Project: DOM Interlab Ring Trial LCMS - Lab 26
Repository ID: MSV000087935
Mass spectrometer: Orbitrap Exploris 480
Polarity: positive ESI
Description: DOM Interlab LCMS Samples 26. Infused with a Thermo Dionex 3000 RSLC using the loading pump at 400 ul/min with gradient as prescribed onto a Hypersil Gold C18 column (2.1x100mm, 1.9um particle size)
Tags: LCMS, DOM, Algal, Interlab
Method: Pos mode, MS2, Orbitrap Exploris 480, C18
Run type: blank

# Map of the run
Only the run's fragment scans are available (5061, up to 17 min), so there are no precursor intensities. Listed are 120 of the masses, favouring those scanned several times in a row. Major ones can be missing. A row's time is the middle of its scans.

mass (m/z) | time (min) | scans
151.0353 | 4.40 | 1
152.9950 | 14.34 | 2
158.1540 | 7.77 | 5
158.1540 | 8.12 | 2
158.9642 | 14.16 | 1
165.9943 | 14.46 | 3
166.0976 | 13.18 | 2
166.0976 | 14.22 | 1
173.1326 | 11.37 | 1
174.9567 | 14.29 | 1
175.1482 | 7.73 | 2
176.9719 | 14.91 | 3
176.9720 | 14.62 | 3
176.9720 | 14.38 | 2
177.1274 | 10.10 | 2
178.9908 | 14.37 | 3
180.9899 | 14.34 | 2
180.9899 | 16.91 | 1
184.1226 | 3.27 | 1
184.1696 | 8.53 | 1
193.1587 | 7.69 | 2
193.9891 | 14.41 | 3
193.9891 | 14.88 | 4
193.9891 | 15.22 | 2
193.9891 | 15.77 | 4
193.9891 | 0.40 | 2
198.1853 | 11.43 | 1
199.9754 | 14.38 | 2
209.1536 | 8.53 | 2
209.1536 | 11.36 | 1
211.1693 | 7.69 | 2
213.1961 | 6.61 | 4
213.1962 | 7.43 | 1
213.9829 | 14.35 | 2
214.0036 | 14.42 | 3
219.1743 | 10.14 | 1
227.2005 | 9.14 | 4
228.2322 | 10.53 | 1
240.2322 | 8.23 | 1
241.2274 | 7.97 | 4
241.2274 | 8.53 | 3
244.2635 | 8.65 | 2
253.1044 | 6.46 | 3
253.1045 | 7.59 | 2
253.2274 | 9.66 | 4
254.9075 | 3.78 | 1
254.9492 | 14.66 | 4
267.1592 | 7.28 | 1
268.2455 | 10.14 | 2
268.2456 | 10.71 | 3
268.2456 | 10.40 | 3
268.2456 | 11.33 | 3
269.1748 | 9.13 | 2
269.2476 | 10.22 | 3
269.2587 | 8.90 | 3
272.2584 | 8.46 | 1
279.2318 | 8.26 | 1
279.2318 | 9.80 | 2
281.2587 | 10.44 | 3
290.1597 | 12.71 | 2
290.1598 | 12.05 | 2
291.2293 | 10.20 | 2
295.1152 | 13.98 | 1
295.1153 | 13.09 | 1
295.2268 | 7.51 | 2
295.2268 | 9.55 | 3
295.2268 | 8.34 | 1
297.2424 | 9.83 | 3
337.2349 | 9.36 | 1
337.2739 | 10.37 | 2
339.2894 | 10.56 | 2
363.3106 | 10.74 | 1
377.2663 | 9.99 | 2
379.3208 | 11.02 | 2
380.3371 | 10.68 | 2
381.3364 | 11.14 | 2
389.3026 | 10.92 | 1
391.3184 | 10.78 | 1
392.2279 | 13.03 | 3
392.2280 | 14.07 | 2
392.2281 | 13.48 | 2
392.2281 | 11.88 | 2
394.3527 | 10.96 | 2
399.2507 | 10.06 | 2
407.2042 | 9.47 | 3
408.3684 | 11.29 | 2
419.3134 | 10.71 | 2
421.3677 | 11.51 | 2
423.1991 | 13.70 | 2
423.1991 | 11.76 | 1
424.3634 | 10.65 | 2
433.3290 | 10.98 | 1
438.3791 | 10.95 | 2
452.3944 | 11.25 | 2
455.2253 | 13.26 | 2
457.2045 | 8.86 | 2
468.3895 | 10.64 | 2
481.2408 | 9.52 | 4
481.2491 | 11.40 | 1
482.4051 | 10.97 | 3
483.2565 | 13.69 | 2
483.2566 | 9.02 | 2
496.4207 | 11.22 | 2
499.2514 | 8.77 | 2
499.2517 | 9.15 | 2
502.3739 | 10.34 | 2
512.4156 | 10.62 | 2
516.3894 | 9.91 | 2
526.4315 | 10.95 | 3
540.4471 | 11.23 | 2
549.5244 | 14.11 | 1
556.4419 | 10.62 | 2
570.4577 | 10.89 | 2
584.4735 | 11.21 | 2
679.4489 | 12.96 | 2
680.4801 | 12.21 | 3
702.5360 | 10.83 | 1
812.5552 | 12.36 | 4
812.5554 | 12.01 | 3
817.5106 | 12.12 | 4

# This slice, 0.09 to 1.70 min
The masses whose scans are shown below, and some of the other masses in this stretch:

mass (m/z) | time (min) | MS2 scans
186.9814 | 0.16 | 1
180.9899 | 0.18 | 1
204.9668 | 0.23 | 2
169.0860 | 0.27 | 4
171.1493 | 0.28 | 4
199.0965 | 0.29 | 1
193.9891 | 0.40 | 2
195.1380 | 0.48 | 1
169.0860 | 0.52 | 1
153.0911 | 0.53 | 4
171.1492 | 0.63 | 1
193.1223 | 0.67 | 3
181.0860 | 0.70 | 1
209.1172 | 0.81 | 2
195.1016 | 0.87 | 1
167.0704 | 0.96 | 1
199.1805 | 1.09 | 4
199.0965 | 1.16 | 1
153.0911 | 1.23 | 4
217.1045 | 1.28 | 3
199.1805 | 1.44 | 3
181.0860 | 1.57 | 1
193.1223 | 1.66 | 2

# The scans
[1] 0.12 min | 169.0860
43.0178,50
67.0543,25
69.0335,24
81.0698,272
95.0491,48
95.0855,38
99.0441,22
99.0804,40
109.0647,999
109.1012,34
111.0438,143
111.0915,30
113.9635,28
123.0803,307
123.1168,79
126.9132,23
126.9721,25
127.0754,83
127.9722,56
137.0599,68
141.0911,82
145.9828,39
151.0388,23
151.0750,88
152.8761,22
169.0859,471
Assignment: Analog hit: Vanylglycol | COc1cc(C(O)CO)ccc1O | [M+H-H2O]+ | delta +2.0157 | +H2. Ion formula C9H13O3+. The link is tentative.
Annotated peaks: 81.0698 C6H9+ (C3H4O3 lost); 95.0491 C6H7O+ (C3H6O2 lost); 109.0647 C7H9O+ (C2H4O2 lost); 111.0438 C6H7O2+ (C3H6O lost); 127.0754 C7H11O2+ (C2H2O lost); 137.0599 C8H9O2+ (CH4O lost); 151.0750 C9H11O2+ (H2O lost); 169.0859 C9H13O3+ precursor

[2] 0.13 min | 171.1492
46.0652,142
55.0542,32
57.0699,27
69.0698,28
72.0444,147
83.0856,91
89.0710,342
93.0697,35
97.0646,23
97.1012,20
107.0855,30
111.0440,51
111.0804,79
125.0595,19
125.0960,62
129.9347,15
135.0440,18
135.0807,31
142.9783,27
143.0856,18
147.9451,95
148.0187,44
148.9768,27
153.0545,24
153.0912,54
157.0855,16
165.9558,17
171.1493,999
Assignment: Ion C9H19N2O+, likely [M+H]+ of C9H18N2O; structure open.
Annotated peaks: 46.0652 C2H8N+; 55.0542 C4H7+; 57.0699 C4H9+; 69.0698 C5H9+; 72.0444 C3H6NO+ (C6H13N lost); 83.0856 C6H11+ (C3H8N2O lost); 89.0710 C3H9N2O+ (C6H10 lost); 93.0697 C7H9+; 97.0646 C6H9O+ (C3H10N2 lost); 97.1012 C7H13+ (C2H6N2O lost); 107.0855 C8H11+; 111.0804 C7H11O+ (C2H8N2 lost); 125.0960 C8H13O+ (CH6N2 lost); 171.1493 C9H19N2O+ precursor
Structure candidates for C9H18N2O [M+H]+, most likely first: 3-Cyclohexyl-1,1-dimethylurea, CN(C)C(=O)NC1CCCCC1 0.44; none of these 0.56

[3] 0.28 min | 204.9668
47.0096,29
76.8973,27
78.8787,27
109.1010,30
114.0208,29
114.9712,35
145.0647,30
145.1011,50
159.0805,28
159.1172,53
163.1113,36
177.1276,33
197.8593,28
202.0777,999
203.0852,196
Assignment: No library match. No confident formula.

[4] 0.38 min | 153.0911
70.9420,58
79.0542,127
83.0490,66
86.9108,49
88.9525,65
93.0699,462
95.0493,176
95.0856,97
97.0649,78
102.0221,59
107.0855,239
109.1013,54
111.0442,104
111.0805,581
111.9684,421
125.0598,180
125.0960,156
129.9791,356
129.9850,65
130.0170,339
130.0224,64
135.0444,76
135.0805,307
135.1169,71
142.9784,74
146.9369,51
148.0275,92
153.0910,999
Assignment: Composition C9H13O2+; not identified further.
Annotated peaks: 79.0542 C6H7+ (C3H6O2 lost); 83.0490 C5H7O+ (C4H6O lost); 93.0699 C7H9+ (C2H4O2 lost); 95.0493 C6H7O+ (C3H6O lost); 95.0856 C7H11+ (C2H2O2 lost); 97.0649 C6H9O+ (C3H4O lost); 107.0855 C8H11+ (CH2O2 lost); 109.1013 C8H13+ (CO2 lost); 111.0442 C6H7O2+ (C3H6 lost); 111.0805 C7H11O+ (C2H2O lost); 125.0598 C7H9O2+ (C2H4 lost); 125.0960 C8H13O+ (CO lost); 135.0805 C9H11O+ (H2O lost); 153.0910 C9H13O2+ precursor

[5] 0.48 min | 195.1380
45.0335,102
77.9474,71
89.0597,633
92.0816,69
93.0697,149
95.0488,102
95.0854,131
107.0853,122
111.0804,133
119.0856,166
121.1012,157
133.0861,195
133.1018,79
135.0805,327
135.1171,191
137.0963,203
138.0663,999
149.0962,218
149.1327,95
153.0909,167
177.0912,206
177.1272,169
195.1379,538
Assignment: Ion C12H19O2+, likely [M+H]+ of C12H18O2; structure open.
Annotated peaks: 45.0335 C2H5O+; 93.0697 C7H9+; 95.0488 C6H7O+; 95.0854 C7H11+; 107.0853 C8H11+ (C4H8O2 lost); 111.0804 C7H11O+ (C5H8O lost); 119.0856 C9H11+ (C3H8O2 lost); 121.1012 C9H13+ (C3H6O2 lost); 133.1018 C10H13+ (C2H6O2 lost); 135.0805 C9H11O+ (C3H8O lost); 135.1171 C10H15+ (C2H4O2 lost); 137.0963 C9H13O+ (C3H6O lost); 149.0962 C10H13O+ (C2H6O lost); 149.1327 C11H17+ (CH2O2 lost); 153.0909 C9H13O2+ (C3H6 lost); 177.1272 C12H17O+ (H2O lost); 195.1379 C12H19O2+ precursor

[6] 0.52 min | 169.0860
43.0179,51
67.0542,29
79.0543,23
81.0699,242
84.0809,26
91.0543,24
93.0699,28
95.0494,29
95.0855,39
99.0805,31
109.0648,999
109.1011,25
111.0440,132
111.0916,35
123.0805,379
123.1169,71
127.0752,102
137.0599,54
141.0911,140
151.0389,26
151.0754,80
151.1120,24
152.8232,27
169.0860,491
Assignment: Level 3: related to the [M+H-H2O]+ ion of Vanylglycol, COc1cc(C(O)CO)ccc1O, with +H2 (+2.0157 Da). Ion formula C9H13O3+. Treat the relationship as a lead only.
Annotated peaks: 79.0543 C6H7+ (C3H6O3 lost); 81.0699 C6H9+ (C3H4O3 lost); 91.0543 C7H7+ (C2H6O3 lost); 93.0699 C7H9+ (C2H4O3 lost); 95.0494 C6H7O+ (C3H6O2 lost); 109.0648 C7H9O+ (C2H4O2 lost); 111.0440 C6H7O2+ (C3H6O lost); 127.0752 C7H11O2+ (C2H2O lost); 137.0599 C8H9O2+ (CH4O lost); 151.0754 C9H11O2+ (H2O lost); 169.0860 C9H13O3+ precursor

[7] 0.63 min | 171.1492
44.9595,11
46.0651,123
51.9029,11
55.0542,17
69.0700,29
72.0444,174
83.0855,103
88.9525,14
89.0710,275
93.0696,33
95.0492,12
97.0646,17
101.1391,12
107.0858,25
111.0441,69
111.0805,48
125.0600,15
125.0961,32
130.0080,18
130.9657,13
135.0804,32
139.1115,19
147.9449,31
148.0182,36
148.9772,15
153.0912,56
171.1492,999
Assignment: Ion C9H19N2O+, likely [M+H]+ of C9H18N2O; structure open.
Annotated peaks: 46.0651 C2H8N+; 55.0542 C4H7+; 69.0700 C5H9+; 72.0444 C3H6NO+ (C6H13N lost); 83.0855 C6H11+ (C3H8N2O lost); 89.0710 C3H9N2O+ (C6H10 lost); 93.0696 C7H9+; 97.0646 C6H9O+ (C3H10N2 lost); 107.0858 C8H11+; 111.0805 C7H11O+ (C2H8N2 lost); 125.0961 C8H13O+ (CH6N2 lost); 171.1492 C9H19N2O+ precursor
Structure candidates for C9H18N2O [M+H]+, most likely first: 3-Cyclohexyl-1,1-dimethylurea, CN(C)C(=O)NC1CCCCC1 0.45; none of these 0.55

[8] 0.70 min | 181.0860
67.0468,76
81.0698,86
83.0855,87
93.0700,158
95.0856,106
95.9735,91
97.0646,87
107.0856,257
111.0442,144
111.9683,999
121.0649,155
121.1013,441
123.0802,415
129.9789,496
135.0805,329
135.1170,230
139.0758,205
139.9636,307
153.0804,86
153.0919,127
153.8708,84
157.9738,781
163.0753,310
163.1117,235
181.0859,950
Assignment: Composition C10H13O3+; not identified further.

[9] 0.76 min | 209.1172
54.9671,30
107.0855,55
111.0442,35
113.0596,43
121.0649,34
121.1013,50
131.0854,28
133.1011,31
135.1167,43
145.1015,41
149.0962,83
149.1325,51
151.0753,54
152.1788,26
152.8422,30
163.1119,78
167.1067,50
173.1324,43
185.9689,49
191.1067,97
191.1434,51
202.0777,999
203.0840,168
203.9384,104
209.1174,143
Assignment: Composition C12H17O3+; not identified further. Much of the strong signal is not assigned to this ion.

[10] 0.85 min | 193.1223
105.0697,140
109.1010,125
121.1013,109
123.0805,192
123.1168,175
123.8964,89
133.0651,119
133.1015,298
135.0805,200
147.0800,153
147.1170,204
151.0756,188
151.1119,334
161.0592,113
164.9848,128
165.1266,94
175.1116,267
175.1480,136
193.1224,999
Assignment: Composition C12H17O2+; not identified further.
Annotated peaks: 105.0697 C8H9+ (C4H8O2 lost); 109.1010 C8H13+ (C4H4O2 lost); 121.1013 C9H13+ (C3H4O2 lost); 123.1168 C9H15+ (C3H2O2 lost); 133.0651 C9H9O+ (C3H8O lost); 133.1015 C10H13+ (C2H4O2 lost); 135.0805 C9H11O+ (C3H6O lost); 147.0800 C10H11O+ (C2H6O lost); 147.1170 C11H15+ (CH2O2 lost); 151.0756 C9H11O2+ (C3H6 lost); 151.1119 C10H15O+ (C2H2O lost); 165.1266 C11H17O+ (CO lost); 175.1116 C12H15O+ (H2O lost); 193.1224 C12H17O2+ precursor
Structure candidates for C12H18O3 [M+H-H2O]+, most likely first: Jasmonic acid, CCC=CCC1C(=O)CCC1CC(=O)O 0.18; none of these 0.82

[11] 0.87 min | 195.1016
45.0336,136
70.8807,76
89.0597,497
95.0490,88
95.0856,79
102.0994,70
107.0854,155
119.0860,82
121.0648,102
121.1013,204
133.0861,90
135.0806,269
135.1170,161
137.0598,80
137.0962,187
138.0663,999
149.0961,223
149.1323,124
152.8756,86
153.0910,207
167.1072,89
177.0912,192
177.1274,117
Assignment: Ion C11H15O3+, likely [M+H]+ of C11H14O3; structure open.
Annotated peaks: 45.0336 C2H5O+; 95.0490 C6H7O+; 95.0856 C7H11+; 107.0854 C8H11+ (C3H4O3 lost); 119.0860 C9H11+ (C2H4O3 lost); 121.0648 C8H9O+ (C3H6O2 lost); 121.1013 C9H13+ (C2H2O3 lost); 135.0806 C9H11O+ (C2H4O2 lost); 137.0598 C8H9O2+ (C3H6O lost); 137.0962 C9H13O+ (C2H2O2 lost); 149.0961 C10H13O+ (CH2O2 lost); 153.0910 C9H13O2+ (C2H2O lost); 167.1072 C10H15O2+ (CO lost); 177.0912 C11H13O2+ (H2O lost)

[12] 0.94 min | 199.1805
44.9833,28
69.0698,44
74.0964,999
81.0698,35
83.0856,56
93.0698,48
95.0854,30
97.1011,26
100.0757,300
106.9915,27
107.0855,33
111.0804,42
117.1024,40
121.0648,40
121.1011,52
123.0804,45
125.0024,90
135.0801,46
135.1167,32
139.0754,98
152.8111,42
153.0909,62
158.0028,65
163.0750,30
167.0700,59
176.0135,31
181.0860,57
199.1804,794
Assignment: Ion C11H23N2O+, likely [M+H]+ of C11H22N2O; structure open. Class: Organic carbonic acids and derivatives.
Annotated peaks: 69.0698 C5H9+; 74.0964 C4H12N+; 83.0856 C6H11+; 93.0698 C7H9+; 100.0757 C5H10NO+ (C6H13N lost); 111.0804 C7H11O+ (C4H12N2 lost); 117.1024 C5H13N2O+ (C6H10 lost); 121.1011 C9H13+; 199.1804 C11H23N2O+ precursor
Structure candidates for C11H22N2O [M+H]+, most likely first: 3-cyclohexyl-1,1-diethylurea, CCN(CC)C(=O)NC1CCCCC1 0.24; 3-(cyclopentylmethyl)-1,1-diethylurea, CCN(CC)C(=O)NCC1CCCC1 0.06; none of these 0.70

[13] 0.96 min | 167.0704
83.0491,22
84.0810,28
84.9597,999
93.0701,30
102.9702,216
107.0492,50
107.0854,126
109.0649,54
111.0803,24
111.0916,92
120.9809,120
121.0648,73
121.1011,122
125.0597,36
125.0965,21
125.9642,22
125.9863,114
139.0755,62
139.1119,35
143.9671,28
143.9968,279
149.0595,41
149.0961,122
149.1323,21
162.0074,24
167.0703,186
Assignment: Ion C9H11O3+, likely [M+H]+ of C9H10O3; structure open. Much of the strong signal is not assigned to this ion.

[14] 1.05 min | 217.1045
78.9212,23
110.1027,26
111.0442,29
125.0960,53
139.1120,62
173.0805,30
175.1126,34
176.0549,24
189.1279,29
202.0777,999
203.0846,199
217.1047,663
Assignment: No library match. No confident formula.

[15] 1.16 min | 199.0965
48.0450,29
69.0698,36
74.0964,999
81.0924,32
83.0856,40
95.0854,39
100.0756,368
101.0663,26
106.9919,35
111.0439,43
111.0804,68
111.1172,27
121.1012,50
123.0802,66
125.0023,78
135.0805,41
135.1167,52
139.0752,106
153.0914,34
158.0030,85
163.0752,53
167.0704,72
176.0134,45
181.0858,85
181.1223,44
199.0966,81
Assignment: Ion C10H15O4+, likely [M+H]+ of C10H14O4; structure open. Much of the strong signal is not assigned to this ion.

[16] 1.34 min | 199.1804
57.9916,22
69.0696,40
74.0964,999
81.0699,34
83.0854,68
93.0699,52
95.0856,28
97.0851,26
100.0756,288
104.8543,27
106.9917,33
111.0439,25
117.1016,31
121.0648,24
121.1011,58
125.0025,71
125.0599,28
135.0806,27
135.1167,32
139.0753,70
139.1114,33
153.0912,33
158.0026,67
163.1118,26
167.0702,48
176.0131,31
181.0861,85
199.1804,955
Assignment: Ion C11H23N2O+, likely [M+H]+ of C11H22N2O; structure open. Class: Organic carbonic acids and derivatives.
Annotated peaks: 74.0964 C4H12N+; 83.0854 C6H11+; 93.0699 C7H9+; 100.0756 C5H10NO+ (C6H13N lost); 121.1011 C9H13+; 199.1804 C11H23N2O+ precursor
Structure candidates for C11H22N2O [M+H]+, most likely first: 3-cyclohexyl-1,1-diethylurea, CCN(CC)C(=O)NC1CCCCC1 0.24; 3-(cyclopentylmethyl)-1,1-diethylurea, CCN(CC)C(=O)NCC1CCCC1 0.06; none of these 0.70

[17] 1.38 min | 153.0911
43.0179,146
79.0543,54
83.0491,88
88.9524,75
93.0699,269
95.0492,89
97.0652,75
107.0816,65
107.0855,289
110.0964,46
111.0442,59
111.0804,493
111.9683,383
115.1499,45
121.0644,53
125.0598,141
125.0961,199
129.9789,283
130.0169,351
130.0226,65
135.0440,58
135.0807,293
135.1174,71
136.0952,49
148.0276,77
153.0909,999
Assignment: Composition C9H13O2+; not identified further.
Annotated peaks: 43.0179 C2H3O+; 79.0543 C6H7+ (C3H6O2 lost); 83.0491 C5H7O+ (C4H6O lost); 93.0699 C7H9+ (C2H4O2 lost); 95.0492 C6H7O+ (C3H6O lost); 97.0652 C6H9O+ (C3H4O lost); 107.0855 C8H11+ (CH2O2 lost); 111.0442 C6H7O2+ (C3H6 lost); 111.0804 C7H11O+ (C2H2O lost); 121.0644 C8H9O+ (CH4O lost); 125.0598 C7H9O2+ (C2H4 lost); 125.0961 C8H13O+ (CO lost); 135.0807 C9H11O+ (H2O lost); 153.0909 C9H13O2+ precursor

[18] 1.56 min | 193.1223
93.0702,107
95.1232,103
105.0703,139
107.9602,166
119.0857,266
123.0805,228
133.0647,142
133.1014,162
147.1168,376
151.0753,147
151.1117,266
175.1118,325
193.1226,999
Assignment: Composition C12H17O2+; not identified further.
Annotated peaks: 93.0702 C7H9+; 105.0703 C8H9+ (C4H8O2 lost); 119.0857 C9H11+ (C3H6O2 lost); 133.0647 C9H9O+ (C3H8O lost); 133.1014 C10H13+ (C2H4O2 lost); 147.1168 C11H15+ (CH2O2 lost); 151.0753 C9H11O2+ (C3H6 lost); 151.1117 C10H15O+ (C2H2O lost); 175.1118 C12H15O+ (H2O lost); 193.1226 C12H17O2+ precursor

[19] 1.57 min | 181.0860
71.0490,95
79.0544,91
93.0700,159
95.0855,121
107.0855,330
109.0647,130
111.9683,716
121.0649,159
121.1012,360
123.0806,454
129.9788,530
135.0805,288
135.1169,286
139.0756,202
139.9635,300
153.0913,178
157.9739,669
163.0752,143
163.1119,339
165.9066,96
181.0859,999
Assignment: Composition C10H13O3+; not identified further.

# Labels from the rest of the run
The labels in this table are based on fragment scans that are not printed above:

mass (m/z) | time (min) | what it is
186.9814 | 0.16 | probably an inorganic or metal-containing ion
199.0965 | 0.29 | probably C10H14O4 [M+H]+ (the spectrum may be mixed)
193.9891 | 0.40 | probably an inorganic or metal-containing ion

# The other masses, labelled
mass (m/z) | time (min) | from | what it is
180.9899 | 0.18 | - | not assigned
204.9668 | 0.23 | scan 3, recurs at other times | not assigned (perhaps background, or a peak's tail)
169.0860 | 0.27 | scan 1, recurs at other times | C9H13O3+ (perhaps background, or a peak's tail)
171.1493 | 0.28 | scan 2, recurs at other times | probably C9H18N2O [M+H]+ (perhaps background, or a peak's tail)
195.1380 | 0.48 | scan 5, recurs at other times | probably C12H18O2 [M+H]+ (perhaps background, or a peak's tail)
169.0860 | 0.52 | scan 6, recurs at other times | C9H13O3+ (perhaps background, or a peak's tail)
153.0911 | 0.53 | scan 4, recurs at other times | C9H13O2+ (perhaps background, or a peak's tail)
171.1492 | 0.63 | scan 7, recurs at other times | probably C9H18N2O [M+H]+ (perhaps background, or a peak's tail)
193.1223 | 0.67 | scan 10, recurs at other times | C12H17O2+ (perhaps background, or a peak's tail)
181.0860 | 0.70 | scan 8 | probably C10H13O3+
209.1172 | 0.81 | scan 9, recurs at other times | probably C12H17O3+ (the spectrum may be mixed) (perhaps background, or a peak's tail)
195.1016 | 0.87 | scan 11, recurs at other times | probably C11H14O3 [M+H]+ (perhaps background, or a peak's tail)
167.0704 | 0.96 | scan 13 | probably C9H10O3 [M+H]+ (the spectrum may be mixed)
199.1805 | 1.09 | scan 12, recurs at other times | probably C11H22N2O [M+H]+ (perhaps background, or a peak's tail)
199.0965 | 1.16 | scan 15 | probably C10H14O4 [M+H]+ (the spectrum may be mixed)
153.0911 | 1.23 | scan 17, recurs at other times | C9H13O2+ (perhaps background, or a peak's tail)
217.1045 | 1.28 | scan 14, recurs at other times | not assigned (perhaps background, or a peak's tail)
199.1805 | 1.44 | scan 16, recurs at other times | probably C11H22N2O [M+H]+ (perhaps background, or a peak's tail)
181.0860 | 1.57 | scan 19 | probably C10H13O3+
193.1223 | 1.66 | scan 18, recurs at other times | C12H17O2+ (perhaps background, or a peak's tail)